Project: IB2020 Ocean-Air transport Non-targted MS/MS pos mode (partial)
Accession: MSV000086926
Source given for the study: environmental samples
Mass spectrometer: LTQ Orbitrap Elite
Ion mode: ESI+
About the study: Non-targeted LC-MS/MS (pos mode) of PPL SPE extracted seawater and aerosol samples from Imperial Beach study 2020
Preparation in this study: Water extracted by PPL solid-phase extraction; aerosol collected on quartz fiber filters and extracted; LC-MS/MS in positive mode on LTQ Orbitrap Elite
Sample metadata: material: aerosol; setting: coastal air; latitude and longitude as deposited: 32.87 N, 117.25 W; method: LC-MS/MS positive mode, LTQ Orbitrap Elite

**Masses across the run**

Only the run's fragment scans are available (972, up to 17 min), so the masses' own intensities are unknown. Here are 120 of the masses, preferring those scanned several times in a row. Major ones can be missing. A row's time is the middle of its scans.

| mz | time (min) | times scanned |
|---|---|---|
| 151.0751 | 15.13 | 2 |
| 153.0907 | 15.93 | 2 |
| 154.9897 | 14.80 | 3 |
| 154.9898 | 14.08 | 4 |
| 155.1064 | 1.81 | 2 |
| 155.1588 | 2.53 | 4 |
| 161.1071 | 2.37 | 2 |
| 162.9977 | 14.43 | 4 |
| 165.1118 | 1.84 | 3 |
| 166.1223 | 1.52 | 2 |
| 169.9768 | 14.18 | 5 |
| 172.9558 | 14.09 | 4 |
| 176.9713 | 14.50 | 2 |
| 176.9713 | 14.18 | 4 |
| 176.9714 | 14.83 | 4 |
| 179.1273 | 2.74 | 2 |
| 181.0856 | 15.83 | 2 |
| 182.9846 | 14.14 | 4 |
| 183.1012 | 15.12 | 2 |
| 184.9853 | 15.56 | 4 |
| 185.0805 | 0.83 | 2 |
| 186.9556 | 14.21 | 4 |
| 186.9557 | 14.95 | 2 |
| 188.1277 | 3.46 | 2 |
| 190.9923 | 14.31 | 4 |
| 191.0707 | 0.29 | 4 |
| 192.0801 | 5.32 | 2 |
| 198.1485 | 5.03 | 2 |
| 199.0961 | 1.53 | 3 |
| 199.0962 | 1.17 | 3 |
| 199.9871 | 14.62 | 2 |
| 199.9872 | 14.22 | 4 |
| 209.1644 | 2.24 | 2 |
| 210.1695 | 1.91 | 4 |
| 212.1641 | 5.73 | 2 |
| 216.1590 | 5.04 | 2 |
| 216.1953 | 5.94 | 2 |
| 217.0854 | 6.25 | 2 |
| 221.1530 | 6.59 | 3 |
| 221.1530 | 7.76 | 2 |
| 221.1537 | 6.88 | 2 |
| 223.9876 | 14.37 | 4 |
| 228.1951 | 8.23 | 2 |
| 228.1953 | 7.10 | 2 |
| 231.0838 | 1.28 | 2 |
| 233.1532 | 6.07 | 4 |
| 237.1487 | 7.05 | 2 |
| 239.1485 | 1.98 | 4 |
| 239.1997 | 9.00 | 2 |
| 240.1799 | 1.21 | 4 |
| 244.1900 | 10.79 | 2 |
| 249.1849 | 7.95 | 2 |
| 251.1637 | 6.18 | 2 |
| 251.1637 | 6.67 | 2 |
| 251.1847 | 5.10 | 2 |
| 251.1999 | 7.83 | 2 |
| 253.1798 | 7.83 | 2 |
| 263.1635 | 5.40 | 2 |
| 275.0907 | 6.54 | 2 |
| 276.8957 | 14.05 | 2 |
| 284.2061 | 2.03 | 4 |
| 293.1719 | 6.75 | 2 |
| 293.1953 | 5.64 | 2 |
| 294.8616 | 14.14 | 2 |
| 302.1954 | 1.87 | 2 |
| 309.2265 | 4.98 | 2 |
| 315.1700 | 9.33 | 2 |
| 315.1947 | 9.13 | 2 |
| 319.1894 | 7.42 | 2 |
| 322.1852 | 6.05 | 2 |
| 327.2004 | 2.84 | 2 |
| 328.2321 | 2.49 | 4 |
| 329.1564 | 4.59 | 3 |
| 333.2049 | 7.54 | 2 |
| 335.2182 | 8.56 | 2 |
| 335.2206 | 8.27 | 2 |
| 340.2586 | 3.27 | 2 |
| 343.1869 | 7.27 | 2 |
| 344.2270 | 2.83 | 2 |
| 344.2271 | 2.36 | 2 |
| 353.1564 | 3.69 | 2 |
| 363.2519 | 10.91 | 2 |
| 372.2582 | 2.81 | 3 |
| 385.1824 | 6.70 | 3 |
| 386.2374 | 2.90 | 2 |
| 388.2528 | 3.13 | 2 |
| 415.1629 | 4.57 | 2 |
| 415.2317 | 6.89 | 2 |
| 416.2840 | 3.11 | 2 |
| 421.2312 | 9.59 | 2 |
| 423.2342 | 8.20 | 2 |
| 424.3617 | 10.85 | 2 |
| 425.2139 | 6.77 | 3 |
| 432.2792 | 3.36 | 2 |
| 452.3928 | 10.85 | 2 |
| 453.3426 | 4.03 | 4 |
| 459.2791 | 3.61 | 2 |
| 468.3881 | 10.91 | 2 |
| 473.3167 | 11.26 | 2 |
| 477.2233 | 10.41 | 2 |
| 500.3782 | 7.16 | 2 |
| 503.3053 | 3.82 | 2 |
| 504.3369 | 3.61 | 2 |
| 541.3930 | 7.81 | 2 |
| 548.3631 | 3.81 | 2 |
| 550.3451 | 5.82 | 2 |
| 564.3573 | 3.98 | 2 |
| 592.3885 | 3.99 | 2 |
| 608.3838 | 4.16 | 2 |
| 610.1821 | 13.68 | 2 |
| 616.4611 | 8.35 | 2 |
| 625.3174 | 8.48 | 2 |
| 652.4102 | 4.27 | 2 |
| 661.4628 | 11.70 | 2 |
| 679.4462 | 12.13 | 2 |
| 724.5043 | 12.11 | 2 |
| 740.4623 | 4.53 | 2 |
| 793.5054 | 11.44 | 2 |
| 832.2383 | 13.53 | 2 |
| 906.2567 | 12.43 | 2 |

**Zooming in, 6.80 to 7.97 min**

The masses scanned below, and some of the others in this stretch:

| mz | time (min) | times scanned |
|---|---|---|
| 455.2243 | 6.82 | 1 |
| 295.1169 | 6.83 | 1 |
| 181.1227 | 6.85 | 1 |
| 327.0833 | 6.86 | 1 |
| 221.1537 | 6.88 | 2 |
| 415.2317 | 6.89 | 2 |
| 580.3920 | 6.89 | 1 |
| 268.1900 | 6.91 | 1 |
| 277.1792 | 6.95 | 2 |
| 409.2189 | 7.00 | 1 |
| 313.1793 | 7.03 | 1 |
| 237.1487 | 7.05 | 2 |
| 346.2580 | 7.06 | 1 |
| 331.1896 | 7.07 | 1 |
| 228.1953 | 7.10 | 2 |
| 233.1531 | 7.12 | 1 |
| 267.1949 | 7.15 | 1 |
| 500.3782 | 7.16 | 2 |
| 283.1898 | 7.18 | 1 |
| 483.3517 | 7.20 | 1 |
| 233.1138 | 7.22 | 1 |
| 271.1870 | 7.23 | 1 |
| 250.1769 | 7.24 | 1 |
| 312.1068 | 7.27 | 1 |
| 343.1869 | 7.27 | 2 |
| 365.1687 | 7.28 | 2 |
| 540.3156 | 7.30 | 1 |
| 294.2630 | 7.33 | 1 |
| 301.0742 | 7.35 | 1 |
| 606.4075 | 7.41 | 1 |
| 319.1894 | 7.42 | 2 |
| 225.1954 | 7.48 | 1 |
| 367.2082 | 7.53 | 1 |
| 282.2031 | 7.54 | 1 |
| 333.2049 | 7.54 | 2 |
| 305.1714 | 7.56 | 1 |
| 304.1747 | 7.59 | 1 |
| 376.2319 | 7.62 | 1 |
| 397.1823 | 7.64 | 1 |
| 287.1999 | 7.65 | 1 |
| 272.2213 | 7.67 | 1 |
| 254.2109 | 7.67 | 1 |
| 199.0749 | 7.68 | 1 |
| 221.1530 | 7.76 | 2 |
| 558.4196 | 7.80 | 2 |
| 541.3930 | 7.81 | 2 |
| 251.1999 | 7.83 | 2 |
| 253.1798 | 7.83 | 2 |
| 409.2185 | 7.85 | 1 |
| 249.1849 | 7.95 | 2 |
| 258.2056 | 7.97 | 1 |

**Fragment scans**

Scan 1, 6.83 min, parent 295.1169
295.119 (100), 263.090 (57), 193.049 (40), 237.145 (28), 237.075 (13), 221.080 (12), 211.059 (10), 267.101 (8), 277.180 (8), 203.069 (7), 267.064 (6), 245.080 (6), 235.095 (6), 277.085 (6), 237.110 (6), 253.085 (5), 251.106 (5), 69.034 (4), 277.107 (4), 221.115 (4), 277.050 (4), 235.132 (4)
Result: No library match. No confident formula. Mass differences fit CH4O to 263.090, C2H4O2 to 235.095. Low-mass fragments fit 69.034 C4H5O+.

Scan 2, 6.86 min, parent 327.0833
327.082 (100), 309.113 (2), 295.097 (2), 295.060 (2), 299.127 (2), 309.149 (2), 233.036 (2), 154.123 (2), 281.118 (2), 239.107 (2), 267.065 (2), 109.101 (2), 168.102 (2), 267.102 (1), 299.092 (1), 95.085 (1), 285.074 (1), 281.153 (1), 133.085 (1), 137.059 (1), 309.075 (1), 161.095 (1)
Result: Ion formula probably C16H16NaO6+.

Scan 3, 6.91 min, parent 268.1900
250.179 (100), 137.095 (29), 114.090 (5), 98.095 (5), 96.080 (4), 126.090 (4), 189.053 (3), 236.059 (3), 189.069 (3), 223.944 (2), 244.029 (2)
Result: C15H26NO3+; most likely C15H25NO3 as [M+H]+. No structure assigned.
Candidates for C15H25NO3 [M+H]+, with the chance of each:
  2-[1-[(2-oxoazepan-1-yl)methyl]cyclohexyl]acetic acid, O=C(O)CC1(CN2CCCCCC2=O)CCCCC1: 0.45
  not listed: 0.55
Annotated peaks:
  m/z 96.080 C6H10N+
  m/z 98.095 C6H12N+
  m/z 114.090 C6H12NO+
  m/z 137.095 C9H13O+
  m/z 250.179 C15H24NO2+ loss of H2O

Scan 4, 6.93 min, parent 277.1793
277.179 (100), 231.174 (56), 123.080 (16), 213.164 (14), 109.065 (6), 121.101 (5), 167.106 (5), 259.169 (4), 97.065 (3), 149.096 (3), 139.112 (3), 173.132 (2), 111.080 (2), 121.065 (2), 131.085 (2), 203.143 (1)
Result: Tentatively 13-Keto-8(14)-Podocarpen-18-oic acid, CC1(C(=O)O)CCCC2(C)C3CCC(=O)C=C3CCC12 (C17H24O3, [M+H]+).
Candidates for C17H24O3 [M+H]+, with the chance of each:
  13-Keto-8(14)-Podocarpen-18-oic acid, CC1(C(=O)O)CCCC2(C)C3CCC(=O)C=C3CCC12: 0.59
  CC1(C(=O)O)CCC2C(CCC3=CC(=O)CCC32C)C1: 0.04
  CC(C)=C1CC(C)(C(=O)O)C23CCCC12CC(=O)CC3: 0.03
  not listed: 0.34
Annotated peaks:
  m/z 97.065 C6H9O+
  m/z 109.065 C7H9O+
  m/z 121.101 C9H13+
  m/z 123.080 C8H11O+
  m/z 139.112 C9H15O+
  m/z 149.096 C10H13O+
  m/z 167.106 C10H15O2+
  m/z 173.132 C13H17+
  m/z 213.164 C16H21+ loss of CH2O2 + H2O
  m/z 231.174 C16H23O+ loss of CH2O2
  m/z 259.169 C17H23O2+ loss of H2O
  m/z 277.179 precursor

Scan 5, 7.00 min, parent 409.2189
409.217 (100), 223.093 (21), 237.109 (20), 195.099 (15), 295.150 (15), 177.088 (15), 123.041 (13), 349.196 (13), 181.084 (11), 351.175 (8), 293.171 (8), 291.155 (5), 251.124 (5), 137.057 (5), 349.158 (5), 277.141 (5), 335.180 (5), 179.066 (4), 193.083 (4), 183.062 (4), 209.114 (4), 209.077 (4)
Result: Ion formula probably C20H34NaO7+. The call may need more than this one scan.
Annotated peaks:
  m/z 123.041 C5H8NaO2+
  m/z 137.057 C6H10NaO2+
  m/z 177.088 C9H14NaO2+
  m/z 181.084 C8H14NaO3+
  m/z 183.062 C7H12NaO4+
  m/z 193.083 C9H14NaO3+
  m/z 195.099 C9H16NaO3+
  m/z 209.077 C9H14NaO4+
  m/z 209.114 C10H18NaO3+
  m/z 223.093 C10H16NaO4+
  m/z 237.109 C11H18NaO4+
  m/z 251.124 C12H20NaO4+
  m/z 277.141 C14H22NaO4+
  m/z 291.155 C15H24NaO4+
  m/z 293.171 C15H26NaO4+
  m/z 295.150 C14H24NaO5+
  m/z 349.196 C18H30NaO5+ loss of C2H4O2
  m/z 409.217 precursor

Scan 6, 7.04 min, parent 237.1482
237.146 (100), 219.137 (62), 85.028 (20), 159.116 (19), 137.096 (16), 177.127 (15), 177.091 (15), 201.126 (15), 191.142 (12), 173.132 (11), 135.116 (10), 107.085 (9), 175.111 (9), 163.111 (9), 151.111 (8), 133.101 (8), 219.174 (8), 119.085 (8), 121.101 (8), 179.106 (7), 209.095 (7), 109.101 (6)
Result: Ion formula C14H21O3+; adduct and structure open.
Annotated peaks:
  m/z 85.028 C4H5O2+
  m/z 107.085 C8H11+
  m/z 109.101 C8H13+
  m/z 119.085 C9H11+
  m/z 121.101 C9H13+
  m/z 133.101 C10H13+
  m/z 135.116 C10H15+
  m/z 137.096 C9H13O+
  m/z 151.111 C10H15O+ loss of C4H6O2
  m/z 159.116 C12H15+ loss of C2H6O3
  m/z 163.111 C11H15O+ loss of C3H6O2
  m/z 173.132 C13H17+ loss of CH2O2 + H2O
  m/z 175.111 C12H15O+ loss of C2H6O2
  m/z 177.091 C11H13O2+ loss of C3H8O
  m/z 177.127 C12H17O+ loss of C2H4O2
  m/z 179.106 C11H15O2+ loss of C3H6O
  m/z 191.142 C13H19O+ loss of CH2O2
  m/z 201.126 C14H17O+ loss of 2 H2O
  m/z 219.137 C14H19O2+ loss of H2O
  m/z 237.146 precursor

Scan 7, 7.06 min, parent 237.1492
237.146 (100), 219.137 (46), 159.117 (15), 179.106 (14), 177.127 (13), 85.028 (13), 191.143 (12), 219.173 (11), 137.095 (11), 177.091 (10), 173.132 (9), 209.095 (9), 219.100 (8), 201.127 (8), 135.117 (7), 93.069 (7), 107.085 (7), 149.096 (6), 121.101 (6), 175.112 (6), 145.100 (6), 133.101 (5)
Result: C14H21O3+; most likely C14H20O3 as [M+H]+. No structure assigned.
Candidates for C14H20O3 [M+H]+, with the chance of each:
  CC(=O)C=C(C)C12OOC(C=C1C)CC2(C)C: 0.39
  CC(=O)C=C(C)C12OC1(C)C1OC1CC2(C)C: 0.07
  CC(=O)C=CC12OC1(C)C1(CCC2(C)C)CO1: 0.05
  not listed: 0.49
Annotated peaks:
  m/z 85.028 C4H5O2+
  m/z 93.069 C7H9+
  m/z 107.085 C8H11+
  m/z 121.101 C9H13+
  m/z 133.101 C10H13+
  m/z 135.117 C10H15+
  m/z 137.095 C9H13O+
  m/z 145.100 C11H13+ loss of C3H8O3
  m/z 149.096 C10H13O+ loss of C4H8O2
  m/z 159.117 C12H15+ loss of C2H6O3
  m/z 173.132 C13H17+ loss of CH2O2 + H2O
  m/z 175.112 C12H15O+ loss of C2H6O2
  m/z 177.091 C11H13O2+ loss of C3H8O
  m/z 177.127 C12H17O+ loss of C2H4O2
  m/z 179.106 C11H15O2+ loss of C3H6O
  m/z 191.143 C13H19O+ loss of CH2O2
  m/z 201.127 C14H17O+ loss of 2 H2O
  m/z 219.137 C14H19O2+ loss of H2O
  m/z 237.146 precursor

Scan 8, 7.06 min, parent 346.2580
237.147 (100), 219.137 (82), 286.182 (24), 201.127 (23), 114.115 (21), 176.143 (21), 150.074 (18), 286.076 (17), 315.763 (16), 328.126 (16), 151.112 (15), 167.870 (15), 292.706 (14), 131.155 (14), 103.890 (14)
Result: Ion formula probably C18H36NO5+. This ion alone may not settle the call.

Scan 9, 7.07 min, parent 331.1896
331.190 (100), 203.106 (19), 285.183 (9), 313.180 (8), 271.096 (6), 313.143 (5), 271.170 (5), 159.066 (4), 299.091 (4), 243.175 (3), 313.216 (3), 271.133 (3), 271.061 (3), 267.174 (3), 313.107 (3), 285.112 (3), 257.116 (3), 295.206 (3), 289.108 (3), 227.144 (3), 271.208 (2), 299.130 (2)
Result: C20H27O4+; most likely C20H26O4 as [M+H]+. No structure assigned.

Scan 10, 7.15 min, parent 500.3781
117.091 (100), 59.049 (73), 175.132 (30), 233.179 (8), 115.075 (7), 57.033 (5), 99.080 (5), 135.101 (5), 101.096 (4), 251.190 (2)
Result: [M+NH4]+ of C24H50O9, probably PPG (8), CC(O)COC(C)COC(C)COC(C)COC(C)COC(C)COC(C)COC(C)CO.
Candidates for C24H50O9 [M+NH4]+, with the chance of each:
  PPG (8), CC(O)COC(C)COC(C)COC(C)COC(C)COC(C)COC(C)COC(C)CO: 0.72
  CC(O)COC(C)COC(C)COC(C)COCC(C)OCC(C)OCC(C)OCC(C)O: 0.06
  not listed: 0.22
Annotated peaks:
  m/z 57.033 C3H5O+
  m/z 59.049 C3H7O+
  m/z 99.080 C6H11O+
  m/z 115.075 C6H11O2+
  m/z 117.091 C6H13O2+
  m/z 135.101 C6H15O3+
  m/z 175.132 C9H19O3+

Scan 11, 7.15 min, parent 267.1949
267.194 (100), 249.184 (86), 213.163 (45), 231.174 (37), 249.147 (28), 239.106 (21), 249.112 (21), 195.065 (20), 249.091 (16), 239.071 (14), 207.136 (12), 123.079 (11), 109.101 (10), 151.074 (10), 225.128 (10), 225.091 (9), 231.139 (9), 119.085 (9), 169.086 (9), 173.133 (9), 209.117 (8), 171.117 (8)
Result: C16H27O3+; most likely C16H26O3 as [M+H]+. No structure assigned.
Annotated peaks:
  m/z 109.101 C8H13+
  m/z 119.085 C9H11+
  m/z 123.079 C8H11O+
  m/z 169.086 C9H13O3+ loss of C7H14
  m/z 171.117 C13H15+
  m/z 173.133 C13H17+
  m/z 209.117 C12H17O3+ loss of C4H10
  m/z 213.163 C16H21+ loss of 3 H2O
  m/z 231.174 C16H23O+ loss of 2 H2O
  m/z 249.184 C16H25O2+ loss of H2O
  m/z 267.194 precursor

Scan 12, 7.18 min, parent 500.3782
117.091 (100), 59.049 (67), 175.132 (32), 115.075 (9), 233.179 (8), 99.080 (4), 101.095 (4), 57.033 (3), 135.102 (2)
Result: [M+NH4]+ of C24H50O9, probably PPG (8), CC(O)COC(C)COC(C)COC(C)COC(C)COC(C)COC(C)COC(C)CO. Likely class: Organooxygen compounds.
Candidates for C24H50O9 [M+NH4]+, with the chance of each:
  PPG (8), CC(O)COC(C)COC(C)COC(C)COC(C)COC(C)COC(C)COC(C)CO: 0.71
  CC(O)COC(C)COC(C)COC(C)COCC(C)OCC(C)OCC(C)OCC(C)O: 0.06
  not listed: 0.23
Annotated peaks:
  m/z 59.049 C3H7O+
  m/z 99.080 C6H11O+
  m/z 115.075 C6H11O2+
  m/z 117.091 C6H13O2+
  m/z 175.132 C9H19O3+

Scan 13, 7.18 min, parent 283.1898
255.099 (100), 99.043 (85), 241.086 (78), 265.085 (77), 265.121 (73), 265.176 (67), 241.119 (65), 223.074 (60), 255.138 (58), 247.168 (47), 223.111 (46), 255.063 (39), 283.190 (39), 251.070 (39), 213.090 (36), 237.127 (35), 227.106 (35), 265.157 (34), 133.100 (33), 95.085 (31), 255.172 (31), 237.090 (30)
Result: C16H27O4+; most likely C16H26O4 as [M+H]+. No structure assigned.

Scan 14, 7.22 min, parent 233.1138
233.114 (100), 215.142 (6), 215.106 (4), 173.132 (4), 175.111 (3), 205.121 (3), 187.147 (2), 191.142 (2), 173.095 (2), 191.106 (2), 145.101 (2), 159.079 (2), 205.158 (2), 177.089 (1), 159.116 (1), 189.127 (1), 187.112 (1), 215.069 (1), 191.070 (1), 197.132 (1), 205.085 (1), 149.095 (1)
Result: Ion formula probably C12H18NaO3+. The call may need more than this one scan.

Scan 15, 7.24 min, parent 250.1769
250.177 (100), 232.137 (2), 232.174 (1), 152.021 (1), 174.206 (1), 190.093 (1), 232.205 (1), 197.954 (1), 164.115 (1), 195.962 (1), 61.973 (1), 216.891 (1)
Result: Ion formula C13H25NNaO2+; adduct and structure open. This ion alone may not settle the call.

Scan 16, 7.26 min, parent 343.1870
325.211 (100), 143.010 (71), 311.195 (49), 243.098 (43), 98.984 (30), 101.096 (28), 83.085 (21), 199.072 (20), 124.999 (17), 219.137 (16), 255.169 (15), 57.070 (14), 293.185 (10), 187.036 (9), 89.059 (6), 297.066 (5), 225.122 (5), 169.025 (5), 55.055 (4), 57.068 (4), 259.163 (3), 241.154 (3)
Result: Ion formula C14H32O7P+; adduct and structure open.
Annotated peaks:
  m/z 55.055 C4H7+
  m/z 57.070 C4H9+
  m/z 83.085 C6H11+
  m/z 89.059 C4H9O2+
  m/z 98.984 H4O4P+
  m/z 101.096 C6H13O+
  m/z 124.999 C2H6O4P+
  m/z 143.010 C2H8O5P+
  m/z 169.025 C4H10O5P+
  m/z 187.036 C4H12O6P+
  m/z 199.072 C6H16O5P+
  m/z 243.098 C8H20O6P+

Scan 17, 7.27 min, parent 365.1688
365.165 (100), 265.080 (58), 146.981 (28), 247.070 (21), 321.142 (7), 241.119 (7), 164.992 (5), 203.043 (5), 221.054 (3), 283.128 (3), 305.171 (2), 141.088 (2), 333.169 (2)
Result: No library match. Ranked ion formulas (unconfirmed): C14H31NaO7P+ 0.34.

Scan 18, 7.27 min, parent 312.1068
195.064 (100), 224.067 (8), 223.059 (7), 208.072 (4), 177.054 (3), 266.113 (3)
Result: Ion formula C14H18NO7+; adduct and structure open.
Annotated peaks:
  m/z 195.064 C10H11O4+
  m/z 223.059 C11H11O5+ loss of C3H7NO2

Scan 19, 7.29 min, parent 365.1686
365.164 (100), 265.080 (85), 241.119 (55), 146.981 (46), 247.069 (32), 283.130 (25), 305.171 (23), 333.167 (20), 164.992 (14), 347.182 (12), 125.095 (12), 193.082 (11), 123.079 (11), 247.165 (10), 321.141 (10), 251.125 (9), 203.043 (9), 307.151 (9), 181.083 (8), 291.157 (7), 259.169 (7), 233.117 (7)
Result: Tentatively bis(2-butoxyethyl) 2-hydroxyethyl phosphate, CCCCOCCOP(=O)(OCCO)OCCOCCCC or a related isomer (C14H31O7P, [M+Na]+).
Candidates for C14H31O7P [M+Na]+, with the chance of each:
  bis(2-butoxyethyl) 2-hydroxyethyl phosphate, CCCCOCCOP(=O)(OCCO)OCCOCCCC: 0.35
  not listed: 0.65
Annotated peaks:
  m/z 123.079 C8H11O+
  m/z 125.095 C8H13O+
  m/z 146.981 C2H5NaO4P+
  m/z 164.992 C2H7NaO5P+
  m/z 203.043 C6H13NaO4P+
  m/z 241.119 C9H22O5P+
  m/z 247.069 C8H17NaO5P+
  m/z 265.080 C8H19NaO6P+
  m/z 283.130 C11H24O6P+ loss of C3H7NaO

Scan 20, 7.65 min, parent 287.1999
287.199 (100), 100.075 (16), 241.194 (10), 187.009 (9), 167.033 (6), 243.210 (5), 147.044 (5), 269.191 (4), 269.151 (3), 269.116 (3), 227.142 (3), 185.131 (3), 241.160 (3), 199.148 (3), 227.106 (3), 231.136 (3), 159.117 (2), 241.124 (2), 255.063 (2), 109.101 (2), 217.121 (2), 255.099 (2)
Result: Ion formula probably C19H27O2+.

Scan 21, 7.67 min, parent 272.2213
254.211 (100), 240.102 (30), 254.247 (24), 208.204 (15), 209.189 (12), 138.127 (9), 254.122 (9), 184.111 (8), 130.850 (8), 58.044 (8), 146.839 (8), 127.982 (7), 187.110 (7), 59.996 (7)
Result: Ion formula C15H30NO3+; adduct and structure open.
Annotated peaks:
  m/z 138.127 C9H16N+
  m/z 209.189 C14H25O+ loss of CH5NO2
  m/z 254.211 C15H28NO2+ loss of H2O

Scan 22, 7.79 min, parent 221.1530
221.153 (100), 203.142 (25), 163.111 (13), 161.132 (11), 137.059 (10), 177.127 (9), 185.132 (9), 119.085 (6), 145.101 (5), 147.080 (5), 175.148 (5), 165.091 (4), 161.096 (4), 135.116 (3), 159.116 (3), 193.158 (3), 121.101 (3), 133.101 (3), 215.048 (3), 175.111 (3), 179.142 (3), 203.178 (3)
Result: Ion formula C14H21O2+; adduct and structure open.
Annotated peaks:
  m/z 119.085 C9H11+
  m/z 121.101 C9H13+
  m/z 133.101 C10H13+ loss of C4H8O2
  m/z 135.116 C10H15+ loss of C4H6O2
  m/z 137.059 C8H9O2+ loss of C6H12
  m/z 145.101 C11H13+ loss of C3H8O2
  m/z 147.080 C10H11O+ loss of C4H10O
  m/z 159.116 C12H15+ loss of C2H6O2
  m/z 161.096 C11H13O+ loss of C3H8O
  m/z 161.132 C12H17+ loss of C2H4O2
  m/z 163.111 C11H15O+ loss of C3H6O
  m/z 165.091 C10H13O2+ loss of C4H8
  m/z 175.111 C12H15O+ loss of C2H6O
  m/z 175.148 C13H19+ loss of CH2O2
  m/z 177.127 C12H17O+ loss of C2H4O
  m/z 179.142 C12H19O+ loss of C2H2O
  m/z 185.132 C14H17+ loss of 2 H2O
  m/z 193.158 C13H21O+ loss of CO
  m/z 203.142 C14H19O+ loss of H2O
  m/z 221.153 precursor

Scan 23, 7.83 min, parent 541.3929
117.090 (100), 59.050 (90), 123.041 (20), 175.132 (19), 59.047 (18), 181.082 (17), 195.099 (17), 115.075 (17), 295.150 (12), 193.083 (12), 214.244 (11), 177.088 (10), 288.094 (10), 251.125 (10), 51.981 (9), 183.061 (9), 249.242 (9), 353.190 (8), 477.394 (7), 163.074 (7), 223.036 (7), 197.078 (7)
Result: [M+H]+ of C27H56O10; probably PPG (9), CC(O)COC(C)COC(C)COC(C)COC(C)COC(C)COC(C)COC(C)COC(C)CO or a near isomer. Likely class: Organooxygen compounds.
Candidates for C27H56O10 [M+H]+, with the chance of each:
  PPG (9), CC(O)COC(C)COC(C)COC(C)COC(C)COC(C)COC(C)COC(C)COC(C)CO: 0.43
  not listed: 0.57
Annotated peaks:
  m/z 59.050 C3H7O+
  m/z 115.075 C6H11O2+
  m/z 117.090 C6H13O2+
  m/z 175.132 C9H19O3+

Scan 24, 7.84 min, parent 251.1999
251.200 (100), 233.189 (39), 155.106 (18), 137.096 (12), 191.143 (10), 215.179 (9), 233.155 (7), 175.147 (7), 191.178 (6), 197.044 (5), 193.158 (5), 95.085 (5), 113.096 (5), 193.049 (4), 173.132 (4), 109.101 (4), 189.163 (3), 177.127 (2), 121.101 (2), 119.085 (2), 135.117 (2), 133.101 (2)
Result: C16H27O2+; most likely C16H26O2 as [M+H]+. No structure assigned.
Annotated peaks:
  m/z 95.085 C7H11+
  m/z 109.101 C8H13+
  m/z 113.096 C7H13O+
  m/z 119.085 C9H11+
  m/z 121.101 C9H13+
  m/z 133.101 C10H13+
  m/z 135.117 C10H15+
  m/z 137.096 C9H13O+
  m/z 155.106 C9H15O2+ loss of C7H12
  m/z 173.132 C13H17+
  m/z 175.147 C13H19+ loss of C3H8O2
  m/z 177.127 C12H17O+ loss of C4H10O
  m/z 189.163 C14H21+ loss of C2H6O2
  m/z 191.143 C13H19O+ loss of C3H8O
  m/z 191.178 C14H23+ loss of C2H4O2
  m/z 193.158 C13H21O+ loss of C3H6O
  m/z 215.179 C16H23+ loss of 2 H2O
  m/z 233.189 C16H25O+ loss of H2O
  m/z 251.200 precursor

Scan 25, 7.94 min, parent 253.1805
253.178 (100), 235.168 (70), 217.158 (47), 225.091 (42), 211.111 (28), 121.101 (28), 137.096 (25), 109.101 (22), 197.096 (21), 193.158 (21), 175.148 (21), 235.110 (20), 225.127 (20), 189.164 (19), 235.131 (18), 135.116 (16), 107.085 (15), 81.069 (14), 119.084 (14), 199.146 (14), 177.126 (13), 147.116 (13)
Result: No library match. No confident formula. Mass differences fit CH2O2 + H2O to 189.164. Low-mass fragments fit 147.116 C11H15+, 137.096 C9H13O+, 135.116 C10H15+, 121.101 C9H13+, 119.084 C9H11+, 109.101 C8H13+, 107.085 C8H11+, 81.069 C6H9+.

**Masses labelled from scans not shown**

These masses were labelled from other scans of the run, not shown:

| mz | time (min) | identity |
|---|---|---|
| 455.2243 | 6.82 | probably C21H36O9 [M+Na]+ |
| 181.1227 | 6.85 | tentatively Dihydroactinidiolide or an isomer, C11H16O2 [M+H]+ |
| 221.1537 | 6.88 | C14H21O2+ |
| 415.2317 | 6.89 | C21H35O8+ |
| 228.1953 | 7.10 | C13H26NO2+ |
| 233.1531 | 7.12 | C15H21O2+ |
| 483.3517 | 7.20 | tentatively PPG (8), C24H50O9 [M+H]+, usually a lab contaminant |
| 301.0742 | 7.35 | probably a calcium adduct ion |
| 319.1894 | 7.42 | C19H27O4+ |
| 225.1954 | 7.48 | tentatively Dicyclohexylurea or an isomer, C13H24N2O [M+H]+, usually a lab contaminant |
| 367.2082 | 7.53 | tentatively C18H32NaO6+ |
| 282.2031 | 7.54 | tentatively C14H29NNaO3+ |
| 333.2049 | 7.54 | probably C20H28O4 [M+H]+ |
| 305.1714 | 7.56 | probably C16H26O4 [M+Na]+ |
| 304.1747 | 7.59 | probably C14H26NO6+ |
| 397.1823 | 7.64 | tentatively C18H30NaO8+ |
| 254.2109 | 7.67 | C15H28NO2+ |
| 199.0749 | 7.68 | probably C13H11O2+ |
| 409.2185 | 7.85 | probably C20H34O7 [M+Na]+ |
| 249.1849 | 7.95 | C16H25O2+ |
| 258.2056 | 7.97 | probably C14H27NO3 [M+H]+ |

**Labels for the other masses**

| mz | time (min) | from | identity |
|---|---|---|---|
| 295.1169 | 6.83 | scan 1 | unknown |
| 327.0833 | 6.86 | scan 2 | tentatively C16H16NaO6+ |
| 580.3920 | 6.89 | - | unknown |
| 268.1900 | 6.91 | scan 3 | probably C15H25NO3 [M+H]+ |
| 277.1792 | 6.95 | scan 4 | tentatively 13-Keto-8(14)-Podocarpen-18-oic acid, C17H24O3 [M+H]+ |
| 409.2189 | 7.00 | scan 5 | tentatively C20H34NaO7+ |
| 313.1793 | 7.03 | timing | probably [M+H-H2O]+ of the molecule that gives 331.1896 (C20H26O4) |
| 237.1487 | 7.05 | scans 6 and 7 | probably C14H20O3 [M+H]+ |
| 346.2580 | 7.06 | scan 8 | tentatively C18H36NO5+ |
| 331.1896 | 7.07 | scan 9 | probably C20H26O4 [M+H]+ |
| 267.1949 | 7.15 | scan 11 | probably C16H26O3 [M+H]+ |
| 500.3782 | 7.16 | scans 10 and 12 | likely PPG (8), C24H50O9 [M+NH4]+, usually a lab contaminant |
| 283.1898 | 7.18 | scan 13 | probably C16H26O4 [M+H]+ |
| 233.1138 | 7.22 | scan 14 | tentatively C12H18NaO3+ |
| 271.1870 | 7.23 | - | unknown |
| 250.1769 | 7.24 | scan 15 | probably C13H25NNaO2+ |
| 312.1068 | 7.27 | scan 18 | C14H18NO7+ |
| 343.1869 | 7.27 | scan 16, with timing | probably [M+H]+ of the molecule that gives 365.1687 (tentatively bis(2-butoxyethyl) 2-hydroxyethyl phosphate or an isomer), usually a lab contaminant |
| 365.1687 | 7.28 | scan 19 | tentatively bis(2-butoxyethyl) 2-hydroxyethyl phosphate or an isomer, C14H31O7P [M+Na]+, usually a lab contaminant |
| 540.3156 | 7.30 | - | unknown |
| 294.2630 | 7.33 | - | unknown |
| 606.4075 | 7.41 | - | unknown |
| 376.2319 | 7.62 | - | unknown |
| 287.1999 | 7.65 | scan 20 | tentatively C19H27O2+ |
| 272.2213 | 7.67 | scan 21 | C15H30NO3+ |
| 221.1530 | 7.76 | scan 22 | C14H21O2+ |
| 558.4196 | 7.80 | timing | probably [M+NH4]+ of the molecule that gives 541.3930 (likely PPG (9) or an isomer), usually a lab contaminant |
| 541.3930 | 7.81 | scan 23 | likely PPG (9) or an isomer, C27H56O10 [M+H]+, usually a lab contaminant |
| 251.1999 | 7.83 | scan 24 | probably C16H26O2 [M+H]+ |
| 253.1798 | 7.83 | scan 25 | unknown |

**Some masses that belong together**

- At 7.07 min, 2 masses probably come from one molecule, C20H26O4: 331.1896 [M+H]+ and 313.1793 [M+H-H2O]+.
- At 7.28 min, 2 masses probably come from one molecule, tentatively bis(2-butoxyethyl) 2-hydroxyethyl phosphate or an isomer (C14H31O7P), usually a lab contaminant: 365.1687 [M+Na]+ and 343.1869 [M+H]+.
- At 7.81 min, 2 masses probably come from one molecule, likely PPG (9) or an isomer (C27H56O10), usually a lab contaminant: 541.3930 [M+H]+ and 558.4196 [M+NH4]+.